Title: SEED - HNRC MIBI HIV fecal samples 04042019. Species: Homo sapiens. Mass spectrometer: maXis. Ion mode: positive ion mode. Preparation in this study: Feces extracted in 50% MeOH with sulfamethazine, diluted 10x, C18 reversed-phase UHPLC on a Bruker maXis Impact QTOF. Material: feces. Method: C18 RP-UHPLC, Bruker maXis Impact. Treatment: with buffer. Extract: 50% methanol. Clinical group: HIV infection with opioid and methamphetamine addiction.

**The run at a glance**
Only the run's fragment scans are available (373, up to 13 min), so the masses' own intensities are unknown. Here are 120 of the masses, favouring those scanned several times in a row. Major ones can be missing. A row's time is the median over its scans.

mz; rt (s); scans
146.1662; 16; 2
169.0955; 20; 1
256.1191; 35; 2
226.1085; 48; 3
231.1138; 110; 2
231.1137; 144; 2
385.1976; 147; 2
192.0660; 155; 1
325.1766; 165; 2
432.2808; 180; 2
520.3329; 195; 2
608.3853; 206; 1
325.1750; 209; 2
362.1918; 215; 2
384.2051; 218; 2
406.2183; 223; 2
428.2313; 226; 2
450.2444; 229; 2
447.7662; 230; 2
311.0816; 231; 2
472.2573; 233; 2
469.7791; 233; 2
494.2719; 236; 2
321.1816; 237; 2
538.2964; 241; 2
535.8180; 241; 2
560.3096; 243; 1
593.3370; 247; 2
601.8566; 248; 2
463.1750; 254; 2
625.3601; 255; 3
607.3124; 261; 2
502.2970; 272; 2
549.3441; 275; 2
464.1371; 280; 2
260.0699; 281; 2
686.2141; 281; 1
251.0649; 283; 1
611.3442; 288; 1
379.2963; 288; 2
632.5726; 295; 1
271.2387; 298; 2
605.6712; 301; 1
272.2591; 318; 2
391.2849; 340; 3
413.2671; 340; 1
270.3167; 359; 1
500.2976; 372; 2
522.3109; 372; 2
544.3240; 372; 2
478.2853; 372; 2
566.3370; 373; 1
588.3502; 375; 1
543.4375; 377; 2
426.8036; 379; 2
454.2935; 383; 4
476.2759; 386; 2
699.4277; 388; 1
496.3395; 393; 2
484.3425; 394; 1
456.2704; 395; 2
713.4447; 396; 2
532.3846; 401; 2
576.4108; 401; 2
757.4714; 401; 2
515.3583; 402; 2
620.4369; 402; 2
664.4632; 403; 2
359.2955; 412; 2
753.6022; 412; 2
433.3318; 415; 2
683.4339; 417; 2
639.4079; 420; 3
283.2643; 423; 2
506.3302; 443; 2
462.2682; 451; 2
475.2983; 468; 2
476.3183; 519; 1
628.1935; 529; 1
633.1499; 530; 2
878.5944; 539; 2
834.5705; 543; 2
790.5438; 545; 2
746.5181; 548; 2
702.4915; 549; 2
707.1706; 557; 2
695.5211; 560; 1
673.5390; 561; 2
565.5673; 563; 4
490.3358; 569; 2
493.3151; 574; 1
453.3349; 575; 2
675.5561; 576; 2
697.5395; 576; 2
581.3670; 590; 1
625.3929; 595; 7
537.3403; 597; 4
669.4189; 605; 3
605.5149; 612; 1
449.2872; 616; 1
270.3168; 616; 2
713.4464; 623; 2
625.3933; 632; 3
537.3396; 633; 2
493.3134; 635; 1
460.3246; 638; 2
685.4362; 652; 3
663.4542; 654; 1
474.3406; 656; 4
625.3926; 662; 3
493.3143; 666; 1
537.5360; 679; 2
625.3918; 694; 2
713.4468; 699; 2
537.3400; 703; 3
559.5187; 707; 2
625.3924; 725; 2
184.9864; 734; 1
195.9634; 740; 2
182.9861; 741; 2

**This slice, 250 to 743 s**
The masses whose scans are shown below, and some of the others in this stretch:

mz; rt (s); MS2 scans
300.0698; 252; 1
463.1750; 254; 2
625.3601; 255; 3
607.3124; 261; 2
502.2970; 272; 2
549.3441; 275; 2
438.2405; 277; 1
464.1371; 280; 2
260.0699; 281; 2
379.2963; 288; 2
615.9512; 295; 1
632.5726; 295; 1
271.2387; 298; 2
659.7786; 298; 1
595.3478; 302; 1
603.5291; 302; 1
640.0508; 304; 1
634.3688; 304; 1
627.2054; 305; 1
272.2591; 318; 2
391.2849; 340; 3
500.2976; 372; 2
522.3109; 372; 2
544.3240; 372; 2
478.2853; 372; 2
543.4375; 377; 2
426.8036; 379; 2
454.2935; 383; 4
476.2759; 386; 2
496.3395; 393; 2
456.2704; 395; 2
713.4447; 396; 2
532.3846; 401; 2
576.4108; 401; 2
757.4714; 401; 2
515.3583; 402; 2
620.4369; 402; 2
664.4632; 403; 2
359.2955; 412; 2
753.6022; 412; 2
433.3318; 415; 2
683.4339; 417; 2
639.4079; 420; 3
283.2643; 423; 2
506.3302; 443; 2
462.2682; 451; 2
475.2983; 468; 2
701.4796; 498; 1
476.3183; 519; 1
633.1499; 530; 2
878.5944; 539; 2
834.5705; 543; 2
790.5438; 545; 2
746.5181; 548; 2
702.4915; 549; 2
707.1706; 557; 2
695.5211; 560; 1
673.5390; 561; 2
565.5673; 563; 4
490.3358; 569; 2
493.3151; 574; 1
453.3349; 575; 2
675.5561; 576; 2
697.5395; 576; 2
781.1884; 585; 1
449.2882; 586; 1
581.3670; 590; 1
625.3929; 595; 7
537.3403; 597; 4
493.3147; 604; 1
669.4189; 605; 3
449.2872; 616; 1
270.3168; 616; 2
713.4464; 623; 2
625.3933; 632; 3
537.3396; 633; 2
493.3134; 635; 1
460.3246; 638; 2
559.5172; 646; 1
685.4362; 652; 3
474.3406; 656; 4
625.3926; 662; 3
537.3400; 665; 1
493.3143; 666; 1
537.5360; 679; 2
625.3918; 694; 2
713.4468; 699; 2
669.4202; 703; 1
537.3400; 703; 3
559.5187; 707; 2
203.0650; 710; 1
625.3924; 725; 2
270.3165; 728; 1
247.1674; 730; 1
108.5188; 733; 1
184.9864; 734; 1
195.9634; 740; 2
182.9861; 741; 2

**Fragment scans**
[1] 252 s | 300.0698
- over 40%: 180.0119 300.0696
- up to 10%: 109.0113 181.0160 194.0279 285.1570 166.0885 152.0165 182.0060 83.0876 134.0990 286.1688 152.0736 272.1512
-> Best ion formula, uncertain: C16H14NO3S+. Estimated probability 0.74.
Assigned peaks: 300.0696: C16H14NO3S+ precursor | 194.0279: C9H8NO2S+ | 180.0119: C8H6NO2S+ | 109.0113: C6H5S+

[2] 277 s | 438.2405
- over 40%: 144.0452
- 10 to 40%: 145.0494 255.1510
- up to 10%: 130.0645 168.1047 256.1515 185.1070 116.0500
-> C25H32N3O4+; most likely C25H31N3O4 as [M+H]+. No structure assigned. Estimated probability 0.75.
Assigned peaks: 255.1510: C16H19N2O+ | 144.0452: C9H6NO+

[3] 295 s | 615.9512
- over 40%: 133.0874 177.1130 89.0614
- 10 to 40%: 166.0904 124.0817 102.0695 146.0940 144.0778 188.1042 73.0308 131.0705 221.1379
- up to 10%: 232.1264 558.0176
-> Fragments with one fitting formula: 133.0874 C6H13O3+, 89.0614 C4H9O2+. Commonly read as 133.0874 (polyethylene glycol unit), 89.0614 (polyethylene glycol unit), though other structures fit.

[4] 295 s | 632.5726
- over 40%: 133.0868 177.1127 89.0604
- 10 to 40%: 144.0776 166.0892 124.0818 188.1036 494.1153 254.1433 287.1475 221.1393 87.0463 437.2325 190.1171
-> Fragments with one fitting formula: 89.0604 C4H9O2+. Commonly read as 89.0604 (polyethylene glycol unit), though other structures fit.

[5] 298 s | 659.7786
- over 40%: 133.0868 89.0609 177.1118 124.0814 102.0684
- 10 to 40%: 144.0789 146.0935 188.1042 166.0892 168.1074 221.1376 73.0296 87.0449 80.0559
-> Fragments with one fitting formula: 89.0609 C4H9O2+, 87.0449 C4H7O2+, 73.0296 C3H5O2+. Commonly read as 89.0609 (polyethylene glycol unit), though other structures fit.

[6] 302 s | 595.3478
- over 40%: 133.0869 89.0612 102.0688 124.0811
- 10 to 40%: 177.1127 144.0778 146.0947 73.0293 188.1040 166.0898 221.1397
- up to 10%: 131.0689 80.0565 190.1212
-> Fragments with one fitting formula: 89.0612 C4H9O2+, 73.0293 C3H5O2+. Commonly read as 89.0612 (polyethylene glycol unit), though other structures fit.

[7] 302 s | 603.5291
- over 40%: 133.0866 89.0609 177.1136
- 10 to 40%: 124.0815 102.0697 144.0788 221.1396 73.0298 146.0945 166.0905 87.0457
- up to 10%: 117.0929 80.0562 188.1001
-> Fragments with one fitting formula: 117.0929 C6H13O2+, 89.0609 C4H9O2+, 87.0457 C4H7O2+, 73.0298 C3H5O2+. Commonly read as 89.0609 (polyethylene glycol unit), though other structures fit.

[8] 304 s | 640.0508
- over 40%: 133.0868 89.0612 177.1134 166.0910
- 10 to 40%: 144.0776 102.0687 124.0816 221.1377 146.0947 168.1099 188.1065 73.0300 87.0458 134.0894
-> Fragments with one fitting formula: 89.0612 C4H9O2+, 87.0458 C4H7O2+, 73.0300 C3H5O2+. Commonly read as 89.0612 (polyethylene glycol unit), though other structures fit.

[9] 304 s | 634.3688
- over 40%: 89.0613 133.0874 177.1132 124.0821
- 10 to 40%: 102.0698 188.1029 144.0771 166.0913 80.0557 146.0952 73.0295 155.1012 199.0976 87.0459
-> Fragments with one fitting formula: 144.0771 C5H10N3O2+, 133.0874 C6H13O3+, 89.0613 C4H9O2+, 73.0295 C3H5O2+. Commonly read as 133.0874 (polyethylene glycol unit), 89.0613 (polyethylene glycol unit), though other structures fit.

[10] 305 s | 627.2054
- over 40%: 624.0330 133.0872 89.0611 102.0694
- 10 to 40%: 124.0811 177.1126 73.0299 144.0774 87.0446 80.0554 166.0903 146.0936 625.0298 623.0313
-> Fragments with one fitting formula: 144.0774 C5H10N3O2+, 133.0872 C6H13O3+, 89.0611 C4H9O2+, 87.0446 C4H7O2+, 73.0299 C3H5O2+. Commonly read as 133.0872 (polyethylene glycol unit), 89.0611 (polyethylene glycol unit), though other structures fit.

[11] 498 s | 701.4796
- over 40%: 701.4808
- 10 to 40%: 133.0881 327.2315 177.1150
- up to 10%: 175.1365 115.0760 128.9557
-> Best ion formula, uncertain: C36H70NaO11+. This ion alone may not settle the call.

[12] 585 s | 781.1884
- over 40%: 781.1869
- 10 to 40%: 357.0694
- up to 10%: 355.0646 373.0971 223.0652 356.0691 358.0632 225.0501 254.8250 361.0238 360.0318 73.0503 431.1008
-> Reads as siloxane background ion. A better scan would help confirm this. Estimated probability 0.93.

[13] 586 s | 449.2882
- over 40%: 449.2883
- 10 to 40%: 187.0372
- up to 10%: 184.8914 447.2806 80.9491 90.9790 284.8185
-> C24H42NaO6+; most likely C24H42O6 as [M+Na]+. No structure assigned. This ion alone may not settle the call. Estimated probability 0.72.
Assigned peaks: 449.2883: C24H42NaO6+ precursor | 90.9790: C3NaO2+

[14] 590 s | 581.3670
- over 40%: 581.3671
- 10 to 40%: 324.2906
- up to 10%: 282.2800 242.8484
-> Best ion formula, uncertain: C30H54NaO9+. This ion alone may not settle the call.

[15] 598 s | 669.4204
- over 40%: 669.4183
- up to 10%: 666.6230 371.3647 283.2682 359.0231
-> Ion formula C34H62NaO11+; adduct and structure open. This ion alone may not settle the call.

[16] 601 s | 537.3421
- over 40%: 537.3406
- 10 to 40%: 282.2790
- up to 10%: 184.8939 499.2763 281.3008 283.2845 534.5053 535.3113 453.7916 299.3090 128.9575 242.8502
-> Best ion formula, uncertain: C28H50NaO8+. This ion alone may not settle the call.

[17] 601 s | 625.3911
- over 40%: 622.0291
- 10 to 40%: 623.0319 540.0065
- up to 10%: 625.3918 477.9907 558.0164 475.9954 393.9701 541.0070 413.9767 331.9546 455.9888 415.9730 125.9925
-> Best ion formula, uncertain: C32H58NaO10+. This ion alone may not settle the call. Some main peaks are unassigned, so the spectrum may be mixed.

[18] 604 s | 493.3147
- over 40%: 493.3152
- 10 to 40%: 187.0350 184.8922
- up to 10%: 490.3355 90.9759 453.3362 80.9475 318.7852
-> Best ion formula, uncertain: C26H46NaO7+. This ion alone may not settle the call.

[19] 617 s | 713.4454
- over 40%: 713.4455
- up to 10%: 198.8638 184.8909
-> Best ion formula, uncertain: C36H66NaO12+. This ion alone may not settle the call.

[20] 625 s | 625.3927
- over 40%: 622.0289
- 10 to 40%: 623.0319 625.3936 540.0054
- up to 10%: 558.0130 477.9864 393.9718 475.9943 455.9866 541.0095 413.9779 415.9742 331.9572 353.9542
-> Ion formula C32H58NaO10+; adduct and structure open. This ion alone may not settle the call. Some main peaks are unassigned, so the spectrum may be mixed.

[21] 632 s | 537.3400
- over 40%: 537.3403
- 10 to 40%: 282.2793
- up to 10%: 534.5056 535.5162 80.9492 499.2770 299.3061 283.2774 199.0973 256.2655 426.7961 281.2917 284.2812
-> Best ion formula, uncertain: C28H50NaO8+. This ion alone may not settle the call.

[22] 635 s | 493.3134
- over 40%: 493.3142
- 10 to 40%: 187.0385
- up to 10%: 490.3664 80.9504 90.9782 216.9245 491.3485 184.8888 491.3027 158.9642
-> Best ion formula, uncertain: C26H46NaO7+. This ion alone may not settle the call.

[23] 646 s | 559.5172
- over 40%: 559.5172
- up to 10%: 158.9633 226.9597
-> Reads as inorganic or metal-containing ion. A better scan would help confirm this. Estimated probability 0.51.

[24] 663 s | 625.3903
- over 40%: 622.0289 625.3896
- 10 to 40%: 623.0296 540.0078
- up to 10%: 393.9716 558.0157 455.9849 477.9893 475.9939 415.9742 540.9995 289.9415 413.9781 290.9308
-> Best ion formula, uncertain: C32H58NaO10+. This ion alone may not settle the call. Some main peaks are unassigned, so the spectrum may be mixed.

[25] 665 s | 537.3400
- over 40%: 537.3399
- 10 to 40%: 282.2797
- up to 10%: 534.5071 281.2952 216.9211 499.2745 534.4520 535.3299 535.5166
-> Best ion formula, uncertain: C28H50NaO8+. This ion alone may not settle the call.

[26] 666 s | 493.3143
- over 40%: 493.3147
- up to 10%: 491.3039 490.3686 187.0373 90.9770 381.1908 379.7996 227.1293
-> Best ion formula, uncertain: C26H46NaO7+. This ion alone may not settle the call.

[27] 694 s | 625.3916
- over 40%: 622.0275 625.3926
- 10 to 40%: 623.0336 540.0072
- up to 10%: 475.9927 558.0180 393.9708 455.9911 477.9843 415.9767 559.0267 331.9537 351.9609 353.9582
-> Ion formula C32H58NaO10+; adduct and structure open. This ion alone may not settle the call. Some main peaks are unassigned, so the spectrum may be mixed.

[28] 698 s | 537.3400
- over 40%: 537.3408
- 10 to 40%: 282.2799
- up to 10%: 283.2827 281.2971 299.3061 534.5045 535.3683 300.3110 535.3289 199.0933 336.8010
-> Best ion formula, uncertain: C28H50NaO8+. This ion alone may not settle the call.

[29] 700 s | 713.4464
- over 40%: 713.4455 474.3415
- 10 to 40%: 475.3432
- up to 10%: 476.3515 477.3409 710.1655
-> Best ion formula, uncertain: C36H66NaO12+. This ion alone may not settle the call.

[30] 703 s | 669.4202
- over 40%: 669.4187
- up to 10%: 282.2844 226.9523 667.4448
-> Best ion formula, uncertain: C34H62NaO11+. This ion alone may not settle the call.

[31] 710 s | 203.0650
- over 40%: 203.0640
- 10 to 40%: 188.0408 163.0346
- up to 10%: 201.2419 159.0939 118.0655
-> Best ion formula, uncertain: C11H11N2S+. A better scan would help confirm this. Estimated probability 0.63.
Ranked candidates for C11H10N2S [M+H]+: 1,6-dimethyl-[1,3]thiazolo[3,2-a]benzimidazole, Cc1ccc2c(c1)nc1scc(C)n12, p=0.07 | Cc1ccc2nc3scc(C)n3c2c1 (in silico), p=0.03 | not listed, p=0.90
Assigned peaks: 203.0640: C11H11N2S+ precursor | 188.0408: C10H8N2S+• | 163.0346: C8H7N2S+ (loss of C3H4) | 118.0655: C8H8N+ (loss of C3H3NS)

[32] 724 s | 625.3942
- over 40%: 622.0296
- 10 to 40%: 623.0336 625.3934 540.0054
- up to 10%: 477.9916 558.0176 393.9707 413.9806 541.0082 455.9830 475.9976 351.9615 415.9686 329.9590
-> Ion formula C32H58NaO10+; adduct and structure open. This ion alone may not settle the call. Some main peaks are unassigned, so the spectrum may be mixed.

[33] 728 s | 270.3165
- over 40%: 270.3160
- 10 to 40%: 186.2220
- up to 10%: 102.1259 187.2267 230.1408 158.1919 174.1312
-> Ion formula C18H40N+; adduct and structure open. A better scan would help confirm this. Estimated probability 0.97.
Assigned peaks: 270.3160: C18H40N+ precursor | 186.2220: C12H28N+ (loss of C6H12) | 158.1919: C10H24N+

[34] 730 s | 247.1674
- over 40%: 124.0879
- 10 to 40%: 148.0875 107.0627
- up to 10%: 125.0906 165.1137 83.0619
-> Best ion formula, uncertain: C12H19N6+. Estimated probability 0.74.
Assigned peaks: 165.1137: C8H13N4+ (loss of C4H6N2) | 148.0875: C8H10N3+ (loss of C4H9N3) | 124.0879: C6H10N3+ | 83.0619: C4H7N2+

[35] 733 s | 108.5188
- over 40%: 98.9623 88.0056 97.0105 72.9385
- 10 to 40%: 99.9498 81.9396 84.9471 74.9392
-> Reads as inorganic or metal-containing ion. Estimated probability 0.80.

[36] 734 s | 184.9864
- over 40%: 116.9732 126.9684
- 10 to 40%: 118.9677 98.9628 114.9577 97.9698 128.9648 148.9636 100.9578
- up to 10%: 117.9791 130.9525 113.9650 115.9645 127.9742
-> Reads as inorganic or metal-containing ion. Estimated probability 0.80.

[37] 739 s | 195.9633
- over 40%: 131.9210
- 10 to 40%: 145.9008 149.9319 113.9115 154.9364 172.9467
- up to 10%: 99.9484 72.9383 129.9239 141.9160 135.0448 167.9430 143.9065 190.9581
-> Reads as inorganic or metal-containing ion. Estimated probability 0.80.

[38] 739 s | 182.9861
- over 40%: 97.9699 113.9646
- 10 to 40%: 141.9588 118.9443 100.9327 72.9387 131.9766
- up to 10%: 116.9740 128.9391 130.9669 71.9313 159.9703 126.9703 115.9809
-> Reads as inorganic or metal-containing ion. Estimated probability 0.80.

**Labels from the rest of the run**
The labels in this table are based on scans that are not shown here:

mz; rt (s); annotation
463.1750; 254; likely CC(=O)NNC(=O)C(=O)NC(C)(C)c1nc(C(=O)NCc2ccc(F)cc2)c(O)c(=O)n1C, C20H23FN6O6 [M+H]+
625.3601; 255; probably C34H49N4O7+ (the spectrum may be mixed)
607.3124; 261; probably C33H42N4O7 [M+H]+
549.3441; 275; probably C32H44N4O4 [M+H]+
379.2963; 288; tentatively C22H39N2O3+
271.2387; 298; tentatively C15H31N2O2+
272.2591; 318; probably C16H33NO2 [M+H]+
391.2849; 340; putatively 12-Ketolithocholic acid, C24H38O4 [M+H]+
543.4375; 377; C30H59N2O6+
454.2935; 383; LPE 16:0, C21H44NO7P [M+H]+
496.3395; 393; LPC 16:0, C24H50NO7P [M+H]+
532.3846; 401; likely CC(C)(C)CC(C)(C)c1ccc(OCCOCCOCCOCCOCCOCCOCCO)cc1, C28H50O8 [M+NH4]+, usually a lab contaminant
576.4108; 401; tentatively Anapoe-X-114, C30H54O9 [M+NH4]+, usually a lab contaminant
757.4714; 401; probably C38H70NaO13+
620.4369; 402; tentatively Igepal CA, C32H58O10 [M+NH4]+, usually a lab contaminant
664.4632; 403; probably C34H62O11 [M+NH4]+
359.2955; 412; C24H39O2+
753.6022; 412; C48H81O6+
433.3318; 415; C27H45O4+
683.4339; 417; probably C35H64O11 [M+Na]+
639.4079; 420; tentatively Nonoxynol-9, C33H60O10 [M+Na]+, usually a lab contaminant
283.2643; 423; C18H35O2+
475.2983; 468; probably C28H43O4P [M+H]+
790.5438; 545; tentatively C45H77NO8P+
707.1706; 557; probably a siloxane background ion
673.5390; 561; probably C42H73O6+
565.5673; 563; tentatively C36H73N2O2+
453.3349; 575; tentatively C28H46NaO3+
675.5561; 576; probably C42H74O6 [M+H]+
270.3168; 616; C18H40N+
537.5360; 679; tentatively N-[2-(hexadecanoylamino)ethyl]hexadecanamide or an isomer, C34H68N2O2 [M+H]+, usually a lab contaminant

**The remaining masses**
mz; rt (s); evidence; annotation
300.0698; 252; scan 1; tentatively C16H14NO3S+
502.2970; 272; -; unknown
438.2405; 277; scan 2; probably C25H31N3O4 [M+H]+
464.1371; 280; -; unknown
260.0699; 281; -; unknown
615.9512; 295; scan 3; unknown
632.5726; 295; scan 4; unknown
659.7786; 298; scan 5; unknown
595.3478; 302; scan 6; unknown
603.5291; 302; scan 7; unknown
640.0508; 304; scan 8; unknown
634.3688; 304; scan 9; unknown
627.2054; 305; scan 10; unknown
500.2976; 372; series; probably an ethoxylated polymer, in a series 44.026 Da apart in neutral mass
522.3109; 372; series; probably an ethoxylated polymer, in a series 44.026 Da apart in neutral mass
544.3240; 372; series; probably an ethoxylated polymer, in a series 44.026 Da apart in neutral mass
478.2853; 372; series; probably an ethoxylated polymer, in a series 44.026 Da apart in neutral mass
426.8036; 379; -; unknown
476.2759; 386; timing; probably [M+Na]+ of the molecule that gives 454.2935 (LPE 16:0)
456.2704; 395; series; probably an ethoxylated polymer, in a series 44.026 Da apart in neutral mass
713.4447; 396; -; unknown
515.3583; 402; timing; probably [M+H]+ of the molecule that gives 532.3846 (C28H50O8), usually a lab contaminant
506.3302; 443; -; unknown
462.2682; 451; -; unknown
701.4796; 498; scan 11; tentatively C36H70NaO11+
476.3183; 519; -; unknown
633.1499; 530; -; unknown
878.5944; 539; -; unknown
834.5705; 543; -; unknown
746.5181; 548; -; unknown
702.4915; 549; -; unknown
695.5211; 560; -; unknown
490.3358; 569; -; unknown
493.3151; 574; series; probably an ethoxylated polymer, in a series 44.026 Da apart in neutral mass
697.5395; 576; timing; probably [M+Na]+ of the molecule that gives 675.5561 (C42H74O6)
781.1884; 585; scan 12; probably a siloxane background ion
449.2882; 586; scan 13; probably C24H42O6 [M+Na]+, in a PEG-type series, so probably a contaminant
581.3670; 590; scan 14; tentatively C30H54NaO9+, in a PEG-type series, so probably a contaminant
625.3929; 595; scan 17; tentatively C32H58NaO10+ (the spectrum may be mixed), in a PEG-type series, so probably a contaminant
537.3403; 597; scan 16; tentatively C28H50NaO8+, in a PEG-type series, so probably a contaminant
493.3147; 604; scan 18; tentatively C26H46NaO7+, in a PEG-type series, so probably a contaminant
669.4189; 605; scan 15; probably C34H62NaO11+, in a PEG-type series, so probably a contaminant
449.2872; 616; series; probably an ethoxylated polymer, in a series 44.026 Da apart in neutral mass
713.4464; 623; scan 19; tentatively C36H66NaO12+, in a PEG-type series, so probably a contaminant
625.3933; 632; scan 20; probably C32H58NaO10+ (the spectrum may be mixed), in a PEG-type series, so probably a contaminant
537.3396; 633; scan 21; tentatively C28H50NaO8+, in a PEG-type series, so probably a contaminant
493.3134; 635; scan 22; tentatively C26H46NaO7+, in a PEG-type series, so probably a contaminant
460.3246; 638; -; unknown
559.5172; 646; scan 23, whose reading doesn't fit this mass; unknown
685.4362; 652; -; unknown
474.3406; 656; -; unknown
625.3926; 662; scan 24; tentatively C32H58NaO10+ (the spectrum may be mixed), in a PEG-type series, so probably a contaminant
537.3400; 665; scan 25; tentatively C28H50NaO8+
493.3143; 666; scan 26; tentatively C26H46NaO7+
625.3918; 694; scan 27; probably C32H58NaO10+ (the spectrum may be mixed), in a PEG-type series, so probably a contaminant
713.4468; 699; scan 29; tentatively C36H66NaO12+, in a PEG-type series, so probably a contaminant
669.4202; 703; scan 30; tentatively C34H62NaO11+, in a PEG-type series, so probably a contaminant
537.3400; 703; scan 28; tentatively C28H50NaO8+, in a PEG-type series, so probably a contaminant
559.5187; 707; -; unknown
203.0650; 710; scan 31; tentatively C11H11N2S+
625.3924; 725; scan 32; probably C32H58NaO10+ (the spectrum may be mixed), in a PEG-type series, so probably a contaminant
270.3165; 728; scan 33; probably C18H40N+
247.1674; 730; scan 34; tentatively C12H19N6+
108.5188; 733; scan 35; probably an inorganic or metal-containing ion
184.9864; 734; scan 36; probably an inorganic or metal-containing ion
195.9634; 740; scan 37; probably an inorganic or metal-containing ion
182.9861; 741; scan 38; probably an inorganic or metal-containing ion

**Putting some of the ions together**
- At 383 s, 2 masses probably come from one molecule, LPE 16:0 (C21H44NO7P): 454.2935 [M+H]+ and 476.2759 [M+Na]+.
- At 401 s, 2 masses probably come from one molecule, likely CC(C)(C)CC(C)(C)c1ccc(OCCOCCOCCOCCOCCOCCOCCO)cc1 (C28H50O8), usually a lab contaminant: 532.3846 [M+NH4]+ and 515.3583 [M+H]+.
- At 576 s, 2 masses probably come from one molecule, C42H74O6: 675.5561 [M+H]+ and 697.5395 [M+Na]+.